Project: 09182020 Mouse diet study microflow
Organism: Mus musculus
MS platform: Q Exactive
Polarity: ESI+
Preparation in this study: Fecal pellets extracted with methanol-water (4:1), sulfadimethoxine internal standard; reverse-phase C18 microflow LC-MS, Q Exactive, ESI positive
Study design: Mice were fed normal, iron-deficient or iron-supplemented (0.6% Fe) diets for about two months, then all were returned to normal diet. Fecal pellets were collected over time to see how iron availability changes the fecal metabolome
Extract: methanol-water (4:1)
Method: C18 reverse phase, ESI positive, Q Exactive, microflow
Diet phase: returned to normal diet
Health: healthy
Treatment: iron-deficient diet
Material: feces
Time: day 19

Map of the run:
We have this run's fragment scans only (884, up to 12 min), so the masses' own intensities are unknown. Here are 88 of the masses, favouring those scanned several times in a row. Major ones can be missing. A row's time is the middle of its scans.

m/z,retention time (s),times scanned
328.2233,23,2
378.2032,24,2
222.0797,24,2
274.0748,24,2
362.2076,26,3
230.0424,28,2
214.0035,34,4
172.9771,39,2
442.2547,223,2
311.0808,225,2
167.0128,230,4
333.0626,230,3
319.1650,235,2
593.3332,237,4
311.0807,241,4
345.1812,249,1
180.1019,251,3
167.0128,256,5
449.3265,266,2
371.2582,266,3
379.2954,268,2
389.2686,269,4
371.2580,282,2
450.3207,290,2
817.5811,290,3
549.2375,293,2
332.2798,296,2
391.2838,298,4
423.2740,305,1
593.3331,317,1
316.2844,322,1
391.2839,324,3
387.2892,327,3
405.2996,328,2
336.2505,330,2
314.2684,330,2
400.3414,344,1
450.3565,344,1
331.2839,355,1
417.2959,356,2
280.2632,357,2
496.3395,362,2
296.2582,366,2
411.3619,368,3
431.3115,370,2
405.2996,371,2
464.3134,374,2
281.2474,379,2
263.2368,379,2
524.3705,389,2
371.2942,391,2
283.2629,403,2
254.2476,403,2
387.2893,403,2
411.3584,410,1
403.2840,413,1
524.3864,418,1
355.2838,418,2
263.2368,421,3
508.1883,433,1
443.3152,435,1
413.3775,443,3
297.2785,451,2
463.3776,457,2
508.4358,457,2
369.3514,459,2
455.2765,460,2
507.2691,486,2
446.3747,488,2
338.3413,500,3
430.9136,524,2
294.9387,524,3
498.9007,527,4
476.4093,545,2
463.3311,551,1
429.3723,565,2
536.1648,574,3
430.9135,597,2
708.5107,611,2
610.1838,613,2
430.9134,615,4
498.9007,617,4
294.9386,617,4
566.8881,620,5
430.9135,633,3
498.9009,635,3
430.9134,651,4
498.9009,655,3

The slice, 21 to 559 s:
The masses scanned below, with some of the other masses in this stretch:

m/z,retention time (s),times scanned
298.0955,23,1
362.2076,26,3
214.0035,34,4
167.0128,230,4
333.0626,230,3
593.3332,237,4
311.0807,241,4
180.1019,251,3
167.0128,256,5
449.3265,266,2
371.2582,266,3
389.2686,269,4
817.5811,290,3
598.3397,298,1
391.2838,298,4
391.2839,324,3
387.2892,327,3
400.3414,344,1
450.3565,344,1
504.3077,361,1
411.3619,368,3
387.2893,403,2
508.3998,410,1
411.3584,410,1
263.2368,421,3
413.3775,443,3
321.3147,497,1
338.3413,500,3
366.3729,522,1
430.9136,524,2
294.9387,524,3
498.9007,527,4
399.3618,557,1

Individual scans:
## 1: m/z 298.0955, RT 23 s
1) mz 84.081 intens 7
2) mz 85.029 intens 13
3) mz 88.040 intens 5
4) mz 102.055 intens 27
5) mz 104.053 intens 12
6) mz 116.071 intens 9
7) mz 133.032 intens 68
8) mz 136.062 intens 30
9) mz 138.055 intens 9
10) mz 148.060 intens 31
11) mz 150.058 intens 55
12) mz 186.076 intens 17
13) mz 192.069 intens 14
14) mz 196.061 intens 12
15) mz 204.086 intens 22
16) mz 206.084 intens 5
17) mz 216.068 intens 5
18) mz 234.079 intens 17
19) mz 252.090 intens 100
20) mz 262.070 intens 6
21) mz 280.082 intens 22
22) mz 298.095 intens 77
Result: Ion formula probably C10H20NO7S+. Estimated probability 0.67.
Ranked candidates for C10H19NO7S [M+H]+: 0.17 CSCCC(NC(=O)C(O)C(O)C(O)CO)C(=O)O (in silico); 0.83 other
Assigned peaks: 84.081 C5H10N+; 85.029 C4H5O2+; 88.040 C3H6NO2+; 102.055 C4H8NO2+ loss of C6H12O5S; 104.053 C4H10NS+ loss of C6H10O7; 116.071 C5H10NO2+ loss of C5H10O5S; 133.032 C5H9O2S+ loss of C5H11NO5; 138.055 C7H8NO2+; 148.060 C5H10NO4+ loss of C5H10O3S; 150.058 C5H12NO2S+ loss of C5H8O5; 186.076 C8H12NO4+; 192.069 C7H14NO3S+ loss of C3H6O4; 196.061 C9H10NO4+; 204.086 C8H14NO5+ loss of C2H6O2S; 206.084 C8H16NO3S+ loss of C2H4O4; 252.090 C9H18NO5S+ loss of CH2O2; 298.095 C10H20NO7S+ precursor

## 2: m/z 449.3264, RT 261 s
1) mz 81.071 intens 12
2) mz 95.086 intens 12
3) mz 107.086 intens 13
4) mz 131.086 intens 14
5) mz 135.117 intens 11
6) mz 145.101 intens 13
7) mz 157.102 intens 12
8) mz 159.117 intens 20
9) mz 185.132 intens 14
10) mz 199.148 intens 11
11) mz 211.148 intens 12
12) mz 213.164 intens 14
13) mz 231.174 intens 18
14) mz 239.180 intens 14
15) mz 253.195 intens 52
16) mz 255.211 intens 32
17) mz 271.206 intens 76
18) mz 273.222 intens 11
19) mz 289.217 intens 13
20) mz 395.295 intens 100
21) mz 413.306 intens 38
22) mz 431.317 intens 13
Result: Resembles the [M+H-H2O]+ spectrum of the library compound (CC(CCC(O)CCO)C1CCC2C3C(O)CC4CC(O)CCC4(C)C3CC(O)C12C, m/z 421.3312); the precursor differs by +CO. Ion formula C27H45O5+. The link is tentative.
Assigned peaks: 95.086 C7H11+; 107.086 C8H11+; 131.086 C10H11+; 135.117 C10H15+; 145.101 C11H13+; 157.102 C12H13+; 159.117 C12H15+; 185.132 C14H17+; 199.148 C15H19+; 211.148 C16H19+; 213.164 C16H21+; 239.180 C18H23+; 255.211 C19H27+ loss of C8H18O5; 271.206 C19H27O+ loss of C8H18O4; 395.295 C27H39O2+ loss of 3 H2O; 413.306 C27H41O3+ loss of 2 H2O

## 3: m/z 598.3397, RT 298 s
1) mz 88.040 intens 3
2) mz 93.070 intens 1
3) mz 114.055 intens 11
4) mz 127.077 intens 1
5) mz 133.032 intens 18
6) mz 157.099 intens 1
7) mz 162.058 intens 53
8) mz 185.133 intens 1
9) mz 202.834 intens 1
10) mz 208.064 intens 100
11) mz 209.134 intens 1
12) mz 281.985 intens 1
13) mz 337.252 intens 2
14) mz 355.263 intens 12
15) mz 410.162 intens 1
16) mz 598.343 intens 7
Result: C31H52NO8S+; most likely C31H51NO8S as [M+H]+. No structure assigned. Estimated probability 0.99.
Ranked candidates for C31H51NO8S [M+H]+: 0.17 CSCCC(NCC(=O)OC1CCC2(C)C(C1)CC(O)C1C2CC(O)C2(C)C(C(C)CCC(=O)O)CCC12)C(=O)O (in silico); 0.83 other
Assigned peaks: 114.055 C5H8NO2+; 133.032 C5H9O2S+; 162.058 C6H12NO2S+; 208.064 C7H14NO4S+; 355.263 C24H35O2+; 598.343 C31H52NO8S+ precursor

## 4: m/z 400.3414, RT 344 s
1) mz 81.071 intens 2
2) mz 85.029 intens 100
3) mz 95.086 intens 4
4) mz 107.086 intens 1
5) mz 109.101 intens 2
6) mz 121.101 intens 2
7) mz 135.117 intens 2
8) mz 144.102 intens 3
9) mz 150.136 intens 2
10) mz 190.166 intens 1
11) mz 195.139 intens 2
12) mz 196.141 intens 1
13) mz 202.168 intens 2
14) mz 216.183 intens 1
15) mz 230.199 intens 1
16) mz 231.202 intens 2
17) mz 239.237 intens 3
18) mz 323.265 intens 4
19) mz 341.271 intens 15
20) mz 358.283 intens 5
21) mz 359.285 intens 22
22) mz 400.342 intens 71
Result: The ion is C23H46NO4+. Estimated probability 1.00.
Assigned peaks: 85.029 C4H5O2+; 400.342 C23H46NO4+ precursor

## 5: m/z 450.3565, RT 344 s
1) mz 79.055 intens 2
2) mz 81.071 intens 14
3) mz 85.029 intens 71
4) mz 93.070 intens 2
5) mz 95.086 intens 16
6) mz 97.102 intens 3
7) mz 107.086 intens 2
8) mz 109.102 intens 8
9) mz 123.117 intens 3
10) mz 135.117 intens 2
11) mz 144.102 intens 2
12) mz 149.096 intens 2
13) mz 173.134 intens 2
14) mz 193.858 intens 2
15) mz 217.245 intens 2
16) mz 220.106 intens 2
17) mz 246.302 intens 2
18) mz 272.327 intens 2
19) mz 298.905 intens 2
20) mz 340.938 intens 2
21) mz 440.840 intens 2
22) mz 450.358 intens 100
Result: The ion is C27H48NO4+. Estimated probability 1.00.
Assigned peaks: 81.071 C6H9+; 85.029 C4H5O2+; 95.086 C7H11+; 109.102 C8H13+; 123.117 C9H15+; 450.358 C27H48NO4+ precursor

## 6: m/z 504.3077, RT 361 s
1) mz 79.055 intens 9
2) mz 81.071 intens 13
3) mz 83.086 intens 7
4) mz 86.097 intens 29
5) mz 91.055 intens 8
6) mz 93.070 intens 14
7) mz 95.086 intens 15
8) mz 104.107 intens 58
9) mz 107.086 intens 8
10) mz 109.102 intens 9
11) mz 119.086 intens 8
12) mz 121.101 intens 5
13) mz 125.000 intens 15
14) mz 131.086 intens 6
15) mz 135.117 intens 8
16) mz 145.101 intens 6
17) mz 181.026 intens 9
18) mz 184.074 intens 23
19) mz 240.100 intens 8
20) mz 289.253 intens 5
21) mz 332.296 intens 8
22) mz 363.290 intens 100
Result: The ion is C25H47NO7P+. Estimated probability 1.00.
Assigned peaks: 79.055 C6H7+; 81.071 C6H9+; 83.086 C6H11+; 86.097 C5H12N+; 91.055 C7H7+; 93.070 C7H9+; 95.086 C7H11+; 104.107 C5H14NO+; 107.086 C8H11+; 109.102 C8H13+; 119.086 C9H11+; 121.101 C9H13+; 125.000 C2H6O4P+; 131.086 C10H11+; 135.117 C10H15+; 145.101 C11H13+; 181.026 C5H10O5P+; 184.074 C5H15NO4P+; 240.100 C8H19NO5P+; 289.253 C20H33O+; 332.296 C22H38NO+ loss of C3H9O6P; 363.290 C23H39O3+ loss of C2H8NO4P

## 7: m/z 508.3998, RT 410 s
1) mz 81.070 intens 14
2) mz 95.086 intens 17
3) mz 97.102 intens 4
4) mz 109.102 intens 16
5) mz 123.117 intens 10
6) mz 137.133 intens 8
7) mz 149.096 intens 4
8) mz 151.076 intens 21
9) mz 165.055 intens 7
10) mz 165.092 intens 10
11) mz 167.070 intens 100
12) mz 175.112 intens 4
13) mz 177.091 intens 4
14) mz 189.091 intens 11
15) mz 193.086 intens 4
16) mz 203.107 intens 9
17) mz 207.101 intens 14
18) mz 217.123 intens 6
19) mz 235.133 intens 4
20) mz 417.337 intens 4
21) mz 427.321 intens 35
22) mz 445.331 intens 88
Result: Precursor ion composition C30H54NO5+; no structure assigned.
Assigned peaks: 81.070 C6H9+; 95.086 C7H11+; 97.102 C7H13+; 109.102 C8H13+; 123.117 C9H15+; 137.133 C10H17+; 149.096 C10H13O+; 151.076 C9H11O2+; 165.055 C9H9O3+; 165.092 C10H13O2+; 167.070 C9H11O3+; 189.091 C12H13O2+; 203.107 C13H15O2+; 207.101 C12H15O3+; 217.123 C14H17O2+; 417.337 C27H45O3+ loss of C3H9NO2; 427.321 C28H43O3+; 445.331 C28H45O4+

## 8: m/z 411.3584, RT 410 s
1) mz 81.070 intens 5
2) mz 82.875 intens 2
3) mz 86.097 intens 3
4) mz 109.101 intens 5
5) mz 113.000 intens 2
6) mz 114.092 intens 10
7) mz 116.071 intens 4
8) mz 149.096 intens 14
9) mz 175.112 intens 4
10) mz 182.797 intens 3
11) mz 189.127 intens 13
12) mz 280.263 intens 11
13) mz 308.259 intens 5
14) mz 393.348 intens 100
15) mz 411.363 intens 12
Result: The ion is C24H47N2O3+. Estimated probability 0.91.
Assigned peaks: 81.070 C6H9+; 109.101 C8H13+; 114.092 C6H12NO+; 149.096 C10H13O+; 280.263 C18H34NO+ loss of C6H13NO2; 308.259 C19H34NO2+ loss of C5H13NO; 393.348 C24H45N2O2+ loss of H2O; 411.363 C24H47N2O3+ precursor

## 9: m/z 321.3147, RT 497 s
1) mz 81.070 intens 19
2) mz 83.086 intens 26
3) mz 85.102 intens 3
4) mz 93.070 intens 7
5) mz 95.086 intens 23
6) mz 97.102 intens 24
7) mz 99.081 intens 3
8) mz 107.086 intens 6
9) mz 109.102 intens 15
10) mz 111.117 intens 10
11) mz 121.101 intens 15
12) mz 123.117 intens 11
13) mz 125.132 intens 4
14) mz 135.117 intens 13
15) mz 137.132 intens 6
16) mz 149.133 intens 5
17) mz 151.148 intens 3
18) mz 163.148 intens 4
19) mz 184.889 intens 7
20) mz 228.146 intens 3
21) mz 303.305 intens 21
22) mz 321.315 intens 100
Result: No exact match. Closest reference: FA 18:1 ([M+H-H2O]+ 265.2526), shifted by +56.0626 (+C4H8). Ion formula C22H41O+. Suggests C4H8 more (longer chain). The link is tentative.
Assigned peaks: 81.070 C6H9+; 83.086 C6H11+; 85.102 C6H13+; 93.070 C7H9+; 95.086 C7H11+; 97.102 C7H13+; 99.081 C6H11O+; 107.086 C8H11+; 109.102 C8H13+; 111.117 C8H15+; 121.101 C9H13+; 123.117 C9H15+ loss of C13H26O; 125.132 C9H17+ loss of C13H24O; 135.117 C10H15+ loss of C12H26O; 137.132 C10H17+ loss of C12H24O; 149.133 C11H17+ loss of C11H24O; 151.148 C11H19+ loss of C11H22O; 163.148 C12H19+ loss of C10H22O; 303.305 C22H39+ loss of H2O; 321.315 C22H41O+ precursor

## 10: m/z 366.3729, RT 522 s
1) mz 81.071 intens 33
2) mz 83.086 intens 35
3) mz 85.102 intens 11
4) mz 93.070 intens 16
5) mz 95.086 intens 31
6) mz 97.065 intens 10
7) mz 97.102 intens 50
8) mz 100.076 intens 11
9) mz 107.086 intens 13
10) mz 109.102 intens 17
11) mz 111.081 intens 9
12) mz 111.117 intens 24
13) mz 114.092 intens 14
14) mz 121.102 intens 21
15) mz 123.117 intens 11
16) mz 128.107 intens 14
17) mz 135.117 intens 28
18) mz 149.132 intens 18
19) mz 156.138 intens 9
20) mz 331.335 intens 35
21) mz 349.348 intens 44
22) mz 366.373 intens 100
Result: C24H48NO+; most likely C24H47NO as [M+H]+. No structure assigned. Estimated probability 0.90.
Assigned peaks: 81.071 C6H9+; 83.086 C6H11+; 85.102 C6H13+; 93.070 C7H9+; 95.086 C7H11+; 97.065 C6H9O+; 97.102 C7H13+; 100.076 C5H10NO+; 107.086 C8H11+; 109.102 C8H13+; 111.081 C7H11O+; 111.117 C8H15+; 114.092 C6H12NO+; 121.102 C9H13+; 123.117 C9H15+; 128.107 C7H14NO+; 135.117 C10H15+; 149.132 C11H17+; 156.138 C9H18NO+; 349.348 C24H45O+ loss of NH3; 366.373 C24H48NO+ precursor

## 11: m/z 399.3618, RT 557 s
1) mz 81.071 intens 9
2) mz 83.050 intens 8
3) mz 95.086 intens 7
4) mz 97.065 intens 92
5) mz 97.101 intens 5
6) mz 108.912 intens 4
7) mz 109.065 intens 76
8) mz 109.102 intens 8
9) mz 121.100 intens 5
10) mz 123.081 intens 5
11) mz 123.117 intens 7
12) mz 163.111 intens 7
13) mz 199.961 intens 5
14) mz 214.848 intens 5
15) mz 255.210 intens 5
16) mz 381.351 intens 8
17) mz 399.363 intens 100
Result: C28H47O+; most likely C28H46O as [M+H]+. No structure assigned. Estimated probability 0.95.
Assigned peaks: 81.071 C6H9+; 83.050 C5H7O+; 95.086 C7H11+; 97.065 C6H9O+; 97.101 C7H13+; 109.065 C7H9O+; 109.102 C8H13+; 123.081 C8H11O+; 123.117 C9H15+; 163.111 C11H15O+; 399.363 C28H47O+ precursor

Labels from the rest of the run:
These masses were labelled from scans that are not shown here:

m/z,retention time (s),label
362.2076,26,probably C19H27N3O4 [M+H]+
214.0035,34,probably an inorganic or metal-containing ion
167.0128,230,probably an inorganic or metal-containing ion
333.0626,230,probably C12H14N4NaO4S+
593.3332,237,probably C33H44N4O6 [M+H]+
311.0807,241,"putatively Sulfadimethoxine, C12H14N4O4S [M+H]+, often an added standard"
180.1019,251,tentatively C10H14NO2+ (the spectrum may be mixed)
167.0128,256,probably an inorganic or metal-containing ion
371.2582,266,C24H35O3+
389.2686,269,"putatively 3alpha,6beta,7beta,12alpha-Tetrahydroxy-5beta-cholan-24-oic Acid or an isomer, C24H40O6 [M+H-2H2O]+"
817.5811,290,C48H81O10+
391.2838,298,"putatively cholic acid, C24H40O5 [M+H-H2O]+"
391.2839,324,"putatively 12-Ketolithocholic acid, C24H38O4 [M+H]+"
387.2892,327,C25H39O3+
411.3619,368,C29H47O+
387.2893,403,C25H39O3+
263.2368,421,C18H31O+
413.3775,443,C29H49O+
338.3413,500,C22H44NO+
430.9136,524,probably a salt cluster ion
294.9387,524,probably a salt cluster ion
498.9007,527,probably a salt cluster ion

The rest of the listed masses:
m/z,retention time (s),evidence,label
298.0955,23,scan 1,tentatively C10H20NO7S+
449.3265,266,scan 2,C27H45O5+
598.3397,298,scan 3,probably C31H51NO8S [M+H]+
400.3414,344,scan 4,C23H46NO4+
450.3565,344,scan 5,C27H48NO4+
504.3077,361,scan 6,C25H47NO7P+
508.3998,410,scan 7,C30H54NO5+
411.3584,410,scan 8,C24H47N2O3+
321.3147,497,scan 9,C22H41O+
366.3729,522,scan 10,probably C24H47NO [M+H]+
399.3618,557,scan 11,probably C28H46O [M+H]+